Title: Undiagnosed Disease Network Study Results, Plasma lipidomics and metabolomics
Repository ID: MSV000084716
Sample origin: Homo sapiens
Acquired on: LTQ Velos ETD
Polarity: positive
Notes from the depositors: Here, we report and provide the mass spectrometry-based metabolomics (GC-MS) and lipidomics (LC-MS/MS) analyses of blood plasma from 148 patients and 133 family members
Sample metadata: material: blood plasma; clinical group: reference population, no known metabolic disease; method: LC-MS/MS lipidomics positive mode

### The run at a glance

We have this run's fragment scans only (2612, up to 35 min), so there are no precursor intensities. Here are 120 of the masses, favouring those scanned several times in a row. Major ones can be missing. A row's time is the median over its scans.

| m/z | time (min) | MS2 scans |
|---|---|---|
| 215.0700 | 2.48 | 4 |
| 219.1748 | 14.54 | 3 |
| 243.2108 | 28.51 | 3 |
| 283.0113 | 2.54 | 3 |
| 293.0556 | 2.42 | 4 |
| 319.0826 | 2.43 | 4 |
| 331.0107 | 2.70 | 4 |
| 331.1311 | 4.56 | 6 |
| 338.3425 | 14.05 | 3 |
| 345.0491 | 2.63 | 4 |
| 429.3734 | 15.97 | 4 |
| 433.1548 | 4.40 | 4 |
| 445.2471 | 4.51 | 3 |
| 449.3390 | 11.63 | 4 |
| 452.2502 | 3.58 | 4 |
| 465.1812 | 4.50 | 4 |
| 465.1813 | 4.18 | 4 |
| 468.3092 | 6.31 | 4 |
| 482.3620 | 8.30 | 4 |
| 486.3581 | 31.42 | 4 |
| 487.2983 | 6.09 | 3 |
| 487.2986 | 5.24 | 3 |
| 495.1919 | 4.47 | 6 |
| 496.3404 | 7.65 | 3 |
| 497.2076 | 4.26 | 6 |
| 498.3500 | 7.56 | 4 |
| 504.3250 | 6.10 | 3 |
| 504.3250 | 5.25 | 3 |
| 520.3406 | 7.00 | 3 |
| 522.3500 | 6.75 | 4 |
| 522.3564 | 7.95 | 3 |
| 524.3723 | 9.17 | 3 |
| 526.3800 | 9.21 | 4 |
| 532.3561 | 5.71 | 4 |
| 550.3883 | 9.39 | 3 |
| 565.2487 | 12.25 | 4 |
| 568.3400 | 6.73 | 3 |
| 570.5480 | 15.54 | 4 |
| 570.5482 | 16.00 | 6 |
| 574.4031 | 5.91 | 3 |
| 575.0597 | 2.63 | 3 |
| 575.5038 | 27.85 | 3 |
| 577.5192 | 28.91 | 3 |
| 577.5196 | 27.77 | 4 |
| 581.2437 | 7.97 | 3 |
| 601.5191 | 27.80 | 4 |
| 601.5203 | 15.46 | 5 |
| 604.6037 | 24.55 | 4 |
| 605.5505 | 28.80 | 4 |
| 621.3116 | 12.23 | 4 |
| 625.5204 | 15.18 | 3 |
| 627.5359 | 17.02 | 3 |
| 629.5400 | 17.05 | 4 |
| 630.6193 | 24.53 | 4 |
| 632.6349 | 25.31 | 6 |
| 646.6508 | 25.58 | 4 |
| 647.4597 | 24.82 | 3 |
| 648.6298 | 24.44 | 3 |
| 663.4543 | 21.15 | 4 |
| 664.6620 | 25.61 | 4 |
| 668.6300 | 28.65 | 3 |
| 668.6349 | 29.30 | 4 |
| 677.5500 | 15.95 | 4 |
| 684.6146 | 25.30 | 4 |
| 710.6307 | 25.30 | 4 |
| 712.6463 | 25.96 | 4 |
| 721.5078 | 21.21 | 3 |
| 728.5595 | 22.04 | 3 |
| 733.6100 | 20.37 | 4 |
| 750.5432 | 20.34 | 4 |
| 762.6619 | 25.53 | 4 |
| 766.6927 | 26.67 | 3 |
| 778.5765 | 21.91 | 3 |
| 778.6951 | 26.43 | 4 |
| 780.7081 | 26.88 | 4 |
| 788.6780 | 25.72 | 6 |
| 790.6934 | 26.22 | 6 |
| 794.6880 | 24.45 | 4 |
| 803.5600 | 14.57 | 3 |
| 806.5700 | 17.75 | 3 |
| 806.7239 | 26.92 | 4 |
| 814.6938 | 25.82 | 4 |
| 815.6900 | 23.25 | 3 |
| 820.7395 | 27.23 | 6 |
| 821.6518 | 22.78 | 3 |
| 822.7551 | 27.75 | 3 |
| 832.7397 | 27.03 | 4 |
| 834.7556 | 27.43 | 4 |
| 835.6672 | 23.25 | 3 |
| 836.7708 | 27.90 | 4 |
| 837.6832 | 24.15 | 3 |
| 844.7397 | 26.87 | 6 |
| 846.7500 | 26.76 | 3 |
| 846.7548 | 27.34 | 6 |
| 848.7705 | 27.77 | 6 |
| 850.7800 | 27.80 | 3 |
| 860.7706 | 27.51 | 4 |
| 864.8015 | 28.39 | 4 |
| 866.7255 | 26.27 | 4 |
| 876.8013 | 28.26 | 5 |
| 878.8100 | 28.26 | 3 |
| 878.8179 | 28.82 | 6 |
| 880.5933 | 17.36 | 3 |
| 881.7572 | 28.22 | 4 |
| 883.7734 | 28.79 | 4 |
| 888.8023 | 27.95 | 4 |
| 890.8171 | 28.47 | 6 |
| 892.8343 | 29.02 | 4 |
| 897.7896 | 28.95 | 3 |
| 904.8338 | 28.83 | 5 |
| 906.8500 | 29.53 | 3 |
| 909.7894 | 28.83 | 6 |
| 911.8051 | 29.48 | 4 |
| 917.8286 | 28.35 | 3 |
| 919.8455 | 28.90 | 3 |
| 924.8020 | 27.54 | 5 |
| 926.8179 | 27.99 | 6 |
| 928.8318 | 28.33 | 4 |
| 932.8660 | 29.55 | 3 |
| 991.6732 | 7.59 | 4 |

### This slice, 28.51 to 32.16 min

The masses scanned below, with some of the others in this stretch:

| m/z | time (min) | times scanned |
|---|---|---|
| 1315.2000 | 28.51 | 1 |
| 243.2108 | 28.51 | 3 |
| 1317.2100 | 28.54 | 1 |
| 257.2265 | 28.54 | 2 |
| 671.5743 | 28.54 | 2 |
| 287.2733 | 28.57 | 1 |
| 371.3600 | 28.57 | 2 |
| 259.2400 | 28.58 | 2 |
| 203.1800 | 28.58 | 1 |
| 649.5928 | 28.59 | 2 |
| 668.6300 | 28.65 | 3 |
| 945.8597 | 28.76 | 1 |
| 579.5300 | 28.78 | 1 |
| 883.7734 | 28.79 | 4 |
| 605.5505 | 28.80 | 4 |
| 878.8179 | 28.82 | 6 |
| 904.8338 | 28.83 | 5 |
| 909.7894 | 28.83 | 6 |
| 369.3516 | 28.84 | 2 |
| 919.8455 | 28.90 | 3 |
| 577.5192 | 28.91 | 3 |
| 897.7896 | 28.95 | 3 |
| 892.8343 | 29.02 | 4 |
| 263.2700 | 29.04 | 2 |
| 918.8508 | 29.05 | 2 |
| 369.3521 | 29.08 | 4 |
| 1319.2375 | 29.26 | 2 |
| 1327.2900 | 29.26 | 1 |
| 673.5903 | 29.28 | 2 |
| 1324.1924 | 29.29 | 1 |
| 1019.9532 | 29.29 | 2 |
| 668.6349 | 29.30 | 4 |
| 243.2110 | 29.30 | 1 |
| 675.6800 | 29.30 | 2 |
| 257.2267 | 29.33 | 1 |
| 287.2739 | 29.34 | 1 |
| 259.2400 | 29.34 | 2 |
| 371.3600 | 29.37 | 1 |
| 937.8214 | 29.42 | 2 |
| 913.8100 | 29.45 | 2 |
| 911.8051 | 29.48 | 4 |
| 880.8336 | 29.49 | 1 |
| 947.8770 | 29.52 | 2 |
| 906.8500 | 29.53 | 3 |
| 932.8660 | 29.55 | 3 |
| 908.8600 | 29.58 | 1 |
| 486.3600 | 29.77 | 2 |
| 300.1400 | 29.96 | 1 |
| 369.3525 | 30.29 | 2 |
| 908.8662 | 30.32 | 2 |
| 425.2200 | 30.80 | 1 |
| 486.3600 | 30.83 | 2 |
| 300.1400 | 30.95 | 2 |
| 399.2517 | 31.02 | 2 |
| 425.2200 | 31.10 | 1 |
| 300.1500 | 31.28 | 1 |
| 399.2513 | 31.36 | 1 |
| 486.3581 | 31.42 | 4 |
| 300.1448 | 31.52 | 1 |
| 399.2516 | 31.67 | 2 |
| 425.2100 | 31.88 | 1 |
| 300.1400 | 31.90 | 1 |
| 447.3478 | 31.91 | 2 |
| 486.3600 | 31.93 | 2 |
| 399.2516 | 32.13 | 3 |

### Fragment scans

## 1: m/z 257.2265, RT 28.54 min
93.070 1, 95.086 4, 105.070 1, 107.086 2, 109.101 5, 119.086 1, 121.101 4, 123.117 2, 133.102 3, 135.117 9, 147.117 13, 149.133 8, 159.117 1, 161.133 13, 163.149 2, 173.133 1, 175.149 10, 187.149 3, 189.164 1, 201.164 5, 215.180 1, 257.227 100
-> The ion is C19H29+. (p = 1.00). Likely class: Steroids and steroid derivatives.
Assigned peaks: m/z 93.070 C7H9+; m/z 95.086 C7H11+; m/z 105.070 C8H9+; m/z 107.086 C8H11+; m/z 109.101 C8H13+; m/z 119.086 C9H11+; m/z 121.101 C9H13+; m/z 123.117 C9H15+; m/z 133.102 C10H13+; m/z 135.117 C10H15+; m/z 147.117 C11H15+; m/z 149.133 C11H17+; m/z 159.117 C12H15+; m/z 161.133 C12H17+; m/z 163.149 C12H19+; m/z 173.133 C13H17+; m/z 175.149 C13H19+; m/z 187.149 C14H19+; m/z 189.164 C14H21+; m/z 201.164 C15H21+; m/z 215.180 C16H23+; m/z 257.227 precursor

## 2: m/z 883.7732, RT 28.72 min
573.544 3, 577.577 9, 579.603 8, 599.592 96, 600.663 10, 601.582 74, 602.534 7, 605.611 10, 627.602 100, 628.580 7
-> The ion is C55H104NaO6+. This scan alone may not settle the call.

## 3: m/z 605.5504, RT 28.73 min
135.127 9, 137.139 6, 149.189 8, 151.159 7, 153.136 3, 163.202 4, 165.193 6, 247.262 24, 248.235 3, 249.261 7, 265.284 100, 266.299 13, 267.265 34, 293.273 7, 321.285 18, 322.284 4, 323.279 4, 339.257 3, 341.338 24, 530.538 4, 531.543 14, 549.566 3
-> Tentative composition C39H73O4+. This scan alone may not settle the call.

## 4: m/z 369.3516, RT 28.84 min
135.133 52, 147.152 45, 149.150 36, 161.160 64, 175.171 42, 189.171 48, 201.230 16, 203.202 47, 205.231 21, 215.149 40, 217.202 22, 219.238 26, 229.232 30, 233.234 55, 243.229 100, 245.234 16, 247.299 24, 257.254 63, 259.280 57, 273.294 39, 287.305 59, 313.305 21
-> The ion is C27H45+. This scan alone may not settle the call. Some main peaks are unassigned, so the spectrum may be mixed.

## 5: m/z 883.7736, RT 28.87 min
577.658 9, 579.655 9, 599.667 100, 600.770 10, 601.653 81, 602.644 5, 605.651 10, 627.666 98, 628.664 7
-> The ion is C55H104NaO6+. This scan alone may not settle the call.

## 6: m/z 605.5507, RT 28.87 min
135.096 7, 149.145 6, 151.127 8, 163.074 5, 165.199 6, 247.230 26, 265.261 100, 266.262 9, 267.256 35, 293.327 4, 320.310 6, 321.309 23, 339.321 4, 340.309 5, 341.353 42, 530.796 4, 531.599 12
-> The ion is C39H73O4+. This scan alone may not settle the call.

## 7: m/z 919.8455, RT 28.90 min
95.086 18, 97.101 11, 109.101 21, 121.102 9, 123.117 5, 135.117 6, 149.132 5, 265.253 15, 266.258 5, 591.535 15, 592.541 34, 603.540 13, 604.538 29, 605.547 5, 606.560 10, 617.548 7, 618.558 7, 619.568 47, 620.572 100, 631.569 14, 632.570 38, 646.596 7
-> Tentative composition C57H111N2O6+. Another ion of the same compound would help confirm this. (p = 0.84).
Assigned peaks: m/z 95.086 C7H11+; m/z 97.101 C7H13+; m/z 109.101 C8H13+; m/z 121.102 C9H13+; m/z 123.117 C9H15+; m/z 135.117 C10H15+; m/z 265.253 C18H33O+; m/z 591.535 C38H71O4+; m/z 605.547 C34H73N2O6+; m/z 617.548 C35H73N2O6+; m/z 619.568 C40H75O4+; m/z 631.569 C41H75O4+

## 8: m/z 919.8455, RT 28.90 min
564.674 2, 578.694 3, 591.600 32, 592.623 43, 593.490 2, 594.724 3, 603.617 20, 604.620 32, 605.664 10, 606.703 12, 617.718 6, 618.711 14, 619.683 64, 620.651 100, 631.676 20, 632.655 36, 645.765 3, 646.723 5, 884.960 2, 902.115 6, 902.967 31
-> Tentative composition C57H111N2O6+. Another ion of the same compound would help confirm this.

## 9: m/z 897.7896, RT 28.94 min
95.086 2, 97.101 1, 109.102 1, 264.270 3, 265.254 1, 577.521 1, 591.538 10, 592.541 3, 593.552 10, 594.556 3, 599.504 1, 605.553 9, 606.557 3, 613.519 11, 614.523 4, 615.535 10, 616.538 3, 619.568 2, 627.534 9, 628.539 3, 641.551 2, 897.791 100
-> Likely formula C56H106O6 ([M+Na]+, ion C56H106NaO6+). (p = 0.82). Likely class: Glycerolipids.
Assigned peaks: m/z 95.086 C7H11+; m/z 97.101 C7H13+; m/z 109.102 C8H13+; m/z 265.254 C18H33O+; m/z 577.521 C37H69O4+; m/z 591.538 C38H71O4+; m/z 593.552 C38H73O4+; m/z 599.504 C37H68NaO4+; m/z 605.553 C39H73O4+; m/z 613.519 C38H70NaO4+; m/z 627.534 C39H72NaO4+; m/z 641.551 C40H74NaO4+; m/z 897.791 precursor

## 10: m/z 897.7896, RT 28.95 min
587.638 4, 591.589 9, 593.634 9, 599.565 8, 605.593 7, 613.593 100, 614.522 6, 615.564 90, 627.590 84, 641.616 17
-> Tentative composition C56H106NaO6+. This scan alone may not settle the call.

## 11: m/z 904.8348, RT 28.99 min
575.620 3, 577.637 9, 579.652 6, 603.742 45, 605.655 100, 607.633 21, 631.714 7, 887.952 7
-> Tentative composition C57H110NO6+. This scan alone may not settle the call.

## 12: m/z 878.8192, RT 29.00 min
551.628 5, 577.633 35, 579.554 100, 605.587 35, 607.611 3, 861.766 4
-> Tentative composition C55H108NO6+.

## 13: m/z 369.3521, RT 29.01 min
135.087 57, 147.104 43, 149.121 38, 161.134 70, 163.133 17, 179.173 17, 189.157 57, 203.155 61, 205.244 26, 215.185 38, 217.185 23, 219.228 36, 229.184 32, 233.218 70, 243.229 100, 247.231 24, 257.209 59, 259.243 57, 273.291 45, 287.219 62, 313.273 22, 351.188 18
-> Tentative composition C27H45+. This scan alone may not settle the call. Some main peaks are unassigned, so the spectrum may be mixed.

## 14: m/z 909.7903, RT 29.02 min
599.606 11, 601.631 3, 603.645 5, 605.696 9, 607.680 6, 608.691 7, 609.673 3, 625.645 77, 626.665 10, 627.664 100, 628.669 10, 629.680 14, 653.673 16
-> The ion is C57H106NaO6+. This scan alone may not settle the call.

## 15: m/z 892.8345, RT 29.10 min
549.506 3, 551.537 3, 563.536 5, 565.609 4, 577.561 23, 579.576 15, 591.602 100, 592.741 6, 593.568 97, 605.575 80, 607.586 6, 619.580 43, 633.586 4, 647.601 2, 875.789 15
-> Appears at about the same time as scan 9, and the two masses fit one molecule, C56H106O6, as [M+Na]+ there and [M+NH4]+ here. That would make the ion C56H110NO6+.

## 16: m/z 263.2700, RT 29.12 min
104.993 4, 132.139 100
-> Tentative composition C14H35N2O2+. (p = 0.74).
Assigned peaks: m/z 132.139 C7H18NO+

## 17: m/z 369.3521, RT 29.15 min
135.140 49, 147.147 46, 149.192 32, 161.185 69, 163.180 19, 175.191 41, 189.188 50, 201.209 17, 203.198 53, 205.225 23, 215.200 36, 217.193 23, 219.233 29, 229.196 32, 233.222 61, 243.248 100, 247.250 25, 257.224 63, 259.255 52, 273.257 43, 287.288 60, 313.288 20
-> Tentative composition C27H45+. Some main peaks are unassigned, so the spectrum may be mixed.

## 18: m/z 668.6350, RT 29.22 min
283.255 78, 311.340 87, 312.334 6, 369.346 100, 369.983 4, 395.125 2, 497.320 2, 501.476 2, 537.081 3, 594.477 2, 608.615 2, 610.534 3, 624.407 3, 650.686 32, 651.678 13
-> The ion is C45H82NO2+. Some main peaks are unassigned, so the spectrum may be mixed.

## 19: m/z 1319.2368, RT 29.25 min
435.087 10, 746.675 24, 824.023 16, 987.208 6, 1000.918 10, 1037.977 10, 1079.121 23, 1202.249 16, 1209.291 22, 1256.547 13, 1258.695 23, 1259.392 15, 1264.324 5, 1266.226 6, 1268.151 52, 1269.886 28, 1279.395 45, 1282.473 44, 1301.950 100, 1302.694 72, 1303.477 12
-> The ion is C90H160NO4+. Another ion of the same compound would help confirm this. Some main peaks are unassigned, so the spectrum may be mixed.

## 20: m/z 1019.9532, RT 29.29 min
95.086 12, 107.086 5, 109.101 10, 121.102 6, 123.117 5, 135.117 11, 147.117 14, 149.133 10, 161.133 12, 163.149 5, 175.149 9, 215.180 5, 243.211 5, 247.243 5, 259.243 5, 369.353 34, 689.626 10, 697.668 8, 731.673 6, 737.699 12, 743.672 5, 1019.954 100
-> Likely formula C72H122O2 ([M+H]+, ion C72H123O2+). This scan alone may not settle the call. (p = 0.71).
Chance of each structure for C72H122O2 [M+H]+: 0.25 CC(C)CCCC(C)C1CCC2C3CC=C4CC(CCCCCCCCC=CCCCCCCCC(=O)OC5CCC6(C)C(=CCC7C6CCC6(C)C(C(C)CCCC(C)C)CCC76)C5)CCC4(C)C3CCC12C; 0.75 none of these
Assigned peaks: m/z 95.086 C7H11+; m/z 107.086 C8H11+; m/z 109.101 C8H13+; m/z 121.102 C9H13+; m/z 123.117 C9H15+; m/z 135.117 C10H15+; m/z 147.117 C11H15+; m/z 149.133 C11H17+; m/z 161.133 C12H17+; m/z 163.149 C12H19+; m/z 175.149 C13H19+; m/z 215.180 C16H23+; m/z 243.211 C18H27+; m/z 247.243 C18H31+; m/z 259.243 C19H31+; m/z 369.353 C27H45+; m/z 689.626 C48H81O2+; m/z 697.668 C51H85+; m/z 731.673 C51H87O2+; m/z 737.699 C54H89+; m/z 743.672 C52H87O2+; m/z 1019.954 precursor

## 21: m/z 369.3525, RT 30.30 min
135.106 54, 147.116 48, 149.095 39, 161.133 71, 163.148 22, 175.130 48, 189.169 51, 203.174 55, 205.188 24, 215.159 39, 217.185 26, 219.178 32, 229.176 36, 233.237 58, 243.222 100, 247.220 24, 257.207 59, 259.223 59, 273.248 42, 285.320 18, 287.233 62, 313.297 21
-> Tentative composition C27H45+. This scan alone may not settle the call. Some main peaks are unassigned, so the spectrum may be mixed.

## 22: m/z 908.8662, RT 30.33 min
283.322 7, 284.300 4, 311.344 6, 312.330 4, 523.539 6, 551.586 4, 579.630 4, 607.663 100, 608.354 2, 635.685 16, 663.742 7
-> The ion is C57H114NO6+. (p = 0.93).
Assigned peaks: m/z 663.742 C46H95O+

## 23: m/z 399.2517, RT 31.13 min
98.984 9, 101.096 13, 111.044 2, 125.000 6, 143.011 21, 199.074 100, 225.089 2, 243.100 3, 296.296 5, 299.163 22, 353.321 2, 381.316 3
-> Formula C18H39O7P, ion [M+H]+. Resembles Tri(butoxyethyl)phosphate (CCCCOCCOP(=O)(OCCOCCCC)OCCOCCCC) but not peak for peak; possibly an isomer. Belongs to Organic acids and derivatives / Organic phosphoric acids and derivatives.
Assigned peaks: m/z 98.984 H4O4P+; m/z 101.096 C6H13O+; m/z 125.000 C2H6O4P+; m/z 143.011 C2H8O5P+; m/z 199.074 C6H16O5P+; m/z 225.089 C8H18O5P+; m/z 243.100 C8H20O6P+; m/z 299.163 C12H28O6P+

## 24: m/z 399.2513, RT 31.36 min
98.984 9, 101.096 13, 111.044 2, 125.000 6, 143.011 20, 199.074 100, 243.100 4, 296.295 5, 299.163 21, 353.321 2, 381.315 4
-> Formula C18H39O7P, ion [M+H]+. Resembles Tri(butoxyethyl)phosphate (CCCCOCCOP(=O)(OCCOCCCC)OCCOCCCC) but not peak for peak; possibly an isomer. Class: Organic phosphoric acids and derivatives.
Assigned peaks: m/z 98.984 H4O4P+; m/z 101.096 C6H13O+; m/z 125.000 C2H6O4P+; m/z 143.011 C2H8O5P+; m/z 199.074 C6H16O5P+; m/z 243.100 C8H20O6P+; m/z 299.163 C12H28O6P+

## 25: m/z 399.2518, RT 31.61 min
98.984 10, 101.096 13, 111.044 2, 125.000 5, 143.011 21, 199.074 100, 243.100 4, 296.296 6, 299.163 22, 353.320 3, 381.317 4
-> Tentative: Tri(butoxyethyl)phosphate (C18H39O7P, [M+H]+), CCCCOCCOP(=O)(OCCOCCCC)OCCOCCCC, or a close isomer. Class: Organic acids and derivatives / Organic phosphoric acids and derivatives.
Assigned peaks: m/z 98.984 H4O4P+; m/z 101.096 C6H13O+; m/z 125.000 C2H6O4P+; m/z 143.011 C2H8O5P+; m/z 199.074 C6H16O5P+; m/z 243.100 C8H20O6P+; m/z 299.163 C12H28O6P+

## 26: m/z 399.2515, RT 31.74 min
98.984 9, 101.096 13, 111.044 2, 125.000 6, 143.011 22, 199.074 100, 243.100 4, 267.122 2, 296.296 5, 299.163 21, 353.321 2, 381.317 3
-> Tentative: Tri(butoxyethyl)phosphate (C18H39O7P, [M+H]+), CCCCOCCOP(=O)(OCCOCCCC)OCCOCCCC, or a close isomer. Belongs to Organic acids and derivatives > Organic phosphoric acids and derivatives.
Assigned peaks: m/z 125.000 C2H6O4P+; m/z 143.011 C2H8O5P+; m/z 199.074 C6H16O5P+; m/z 243.100 C8H20O6P+; m/z 299.163 C12H28O6P+

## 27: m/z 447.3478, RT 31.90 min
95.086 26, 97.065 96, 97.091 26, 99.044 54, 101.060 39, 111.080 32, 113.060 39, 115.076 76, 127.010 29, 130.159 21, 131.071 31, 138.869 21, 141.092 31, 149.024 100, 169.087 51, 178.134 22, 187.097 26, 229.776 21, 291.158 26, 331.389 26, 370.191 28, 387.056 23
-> The ion is C28H47O4+. (p = 0.92). Likely class: Benzene and substituted derivatives.
Chance of each structure for C28H46O4 [M+H]+: 0.06 bis(2-propylheptyl) benzene-1,2-dicarboxylate, CCCCCC(CCC)COC(=O)c1ccccc1C(=O)OCC(CCC)CCCCC; 0.05 Didecyl phthalate, CCCCCCCCCCOC(=O)c1ccccc1C(=O)OCCCCCCCCCC; 0.89 none of these
Assigned peaks: m/z 95.086 C7H11+; m/z 97.065 C6H9O+; m/z 99.044 C5H7O2+; m/z 101.060 C5H9O2+; m/z 111.080 C7H11O+; m/z 113.060 C6H9O2+; m/z 115.076 C6H11O2+; m/z 131.071 C6H11O3+; m/z 141.092 C8H13O2+; m/z 149.024 C8H5O3+; m/z 169.087 C9H13O3+; m/z 187.097 C9H15O4+

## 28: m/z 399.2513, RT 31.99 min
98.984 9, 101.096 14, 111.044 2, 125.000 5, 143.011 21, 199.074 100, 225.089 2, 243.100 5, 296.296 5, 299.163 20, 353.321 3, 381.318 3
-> [M+H]+ of C18H39O7P. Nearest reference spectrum Tri(butoxyethyl)phosphate, O=P(OCCOCCCC)(OCCOCCCC)OCCOCCCC; the fit is partial, so an isomer is as likely. (Organic phosphoric acids and derivatives).
Assigned peaks: m/z 98.984 H4O4P+; m/z 101.096 C6H13O+; m/z 125.000 C2H6O4P+; m/z 143.011 C2H8O5P+; m/z 199.074 C6H16O5P+; m/z 225.089 C8H18O5P+; m/z 243.100 C8H20O6P+; m/z 299.163 C12H28O6P+

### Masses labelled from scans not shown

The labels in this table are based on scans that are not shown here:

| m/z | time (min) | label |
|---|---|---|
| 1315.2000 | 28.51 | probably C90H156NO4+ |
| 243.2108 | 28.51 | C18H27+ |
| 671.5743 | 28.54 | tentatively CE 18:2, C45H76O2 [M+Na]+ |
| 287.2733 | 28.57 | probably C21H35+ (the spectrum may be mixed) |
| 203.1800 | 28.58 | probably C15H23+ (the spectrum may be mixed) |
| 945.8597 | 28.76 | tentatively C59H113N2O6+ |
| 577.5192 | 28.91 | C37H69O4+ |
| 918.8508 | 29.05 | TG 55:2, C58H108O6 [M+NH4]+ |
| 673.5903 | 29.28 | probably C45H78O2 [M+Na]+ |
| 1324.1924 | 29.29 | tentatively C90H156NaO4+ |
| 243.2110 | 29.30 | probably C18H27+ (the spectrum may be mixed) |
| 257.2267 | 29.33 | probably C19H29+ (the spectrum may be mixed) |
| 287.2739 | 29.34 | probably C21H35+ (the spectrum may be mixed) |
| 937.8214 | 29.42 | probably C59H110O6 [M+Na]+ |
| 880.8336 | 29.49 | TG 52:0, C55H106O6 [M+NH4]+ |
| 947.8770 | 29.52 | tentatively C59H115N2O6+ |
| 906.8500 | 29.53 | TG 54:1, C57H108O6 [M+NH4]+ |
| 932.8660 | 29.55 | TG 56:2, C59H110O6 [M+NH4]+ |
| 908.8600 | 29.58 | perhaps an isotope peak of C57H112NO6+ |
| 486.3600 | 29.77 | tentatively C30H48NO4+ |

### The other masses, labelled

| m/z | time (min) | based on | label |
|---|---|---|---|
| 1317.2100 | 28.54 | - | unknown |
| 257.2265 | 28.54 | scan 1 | C19H29+ |
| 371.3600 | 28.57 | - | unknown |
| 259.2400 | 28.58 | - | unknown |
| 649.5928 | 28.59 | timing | probably [M+H]+ of the molecule that gives 671.5743 (tentatively CE 18:2) |
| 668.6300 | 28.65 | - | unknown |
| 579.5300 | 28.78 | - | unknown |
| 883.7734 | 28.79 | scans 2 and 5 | probably C55H104NaO6+ |
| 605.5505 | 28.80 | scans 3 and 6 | tentatively C39H73O4+ |
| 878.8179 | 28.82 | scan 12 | tentatively C55H108NO6+ |
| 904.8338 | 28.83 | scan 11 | tentatively C57H110NO6+ |
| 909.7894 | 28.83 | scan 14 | probably C57H106NaO6+ |
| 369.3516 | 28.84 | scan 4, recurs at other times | probably C27H45+ (the spectrum may be mixed) (perhaps background, or a peak's tail) |
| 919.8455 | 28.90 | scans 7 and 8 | tentatively C57H111N2O6+ |
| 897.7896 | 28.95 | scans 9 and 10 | probably C56H106O6 [M+Na]+ |
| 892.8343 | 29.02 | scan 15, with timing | probably [M+NH4]+ of the molecule that gives 897.7896 (C56H106O6) |
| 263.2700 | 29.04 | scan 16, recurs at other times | tentatively C14H35N2O2+ (perhaps background, or a peak's tail) |
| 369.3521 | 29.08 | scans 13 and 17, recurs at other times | tentatively C27H45+ (the spectrum may be mixed) (perhaps background, or a peak's tail) |
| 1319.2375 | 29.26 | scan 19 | probably C90H160NO4+ (the spectrum may be mixed) |
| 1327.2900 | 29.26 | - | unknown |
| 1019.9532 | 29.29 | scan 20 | probably C72H122O2 [M+H]+ |
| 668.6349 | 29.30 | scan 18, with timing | probably [M+NH4]+ of the molecule that gives 673.5903 (C45H78O2) |
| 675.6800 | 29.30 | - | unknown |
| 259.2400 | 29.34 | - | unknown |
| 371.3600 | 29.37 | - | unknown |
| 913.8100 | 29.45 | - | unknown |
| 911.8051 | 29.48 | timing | probably [M+Na]+ of the molecule that gives 906.8500 (TG 54:1) |
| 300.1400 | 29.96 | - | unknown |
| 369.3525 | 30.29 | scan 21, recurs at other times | tentatively C27H45+ (the spectrum may be mixed) (perhaps background, or a peak's tail) |
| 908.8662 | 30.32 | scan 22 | C57H114NO6+ |
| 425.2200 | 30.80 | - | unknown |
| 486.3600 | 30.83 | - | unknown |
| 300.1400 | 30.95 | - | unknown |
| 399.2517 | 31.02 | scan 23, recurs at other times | tentatively Tri(butoxyethyl)phosphate or an isomer, C18H39O7P [M+H]+, usually a lab contaminant (perhaps background, or a peak's tail) |
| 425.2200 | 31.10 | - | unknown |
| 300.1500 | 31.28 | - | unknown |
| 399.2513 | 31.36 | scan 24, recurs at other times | tentatively Tri(butoxyethyl)phosphate or an isomer, C18H39O7P [M+H]+, usually a lab contaminant (perhaps background, or a peak's tail) |
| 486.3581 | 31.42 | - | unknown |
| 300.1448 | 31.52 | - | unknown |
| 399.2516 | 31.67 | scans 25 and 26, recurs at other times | tentatively Tri(butoxyethyl)phosphate or an isomer, C18H39O7P [M+H]+, usually a lab contaminant (perhaps background, or a peak's tail) |
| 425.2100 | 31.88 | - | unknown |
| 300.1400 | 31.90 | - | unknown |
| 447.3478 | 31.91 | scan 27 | C28H47O4+ |
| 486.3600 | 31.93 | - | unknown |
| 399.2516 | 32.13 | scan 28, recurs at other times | tentatively Tri(butoxyethyl)phosphate or an isomer, C18H39O7P [M+H]+, usually a lab contaminant (perhaps background, or a peak's tail) |

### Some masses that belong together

- At 28.54 min, 2 masses probably come from one molecule, tentatively CE 18:2 (C45H76O2): 671.5743 [M+Na]+ and 649.5928 [M+H]+.
- At 28.95 min, 2 masses probably come from one molecule, C56H106O6: 897.7896 [M+Na]+ and 892.8343 [M+NH4]+.
- At 29.28 min, 2 masses probably come from one molecule, C45H78O2: 673.5903 [M+Na]+ and 668.6349 [M+NH4]+.
- At 29.53 min, 2 masses probably come from one molecule, TG 54:1 (C57H108O6): 906.8500 [M+NH4]+ and 911.8051 [M+Na]+.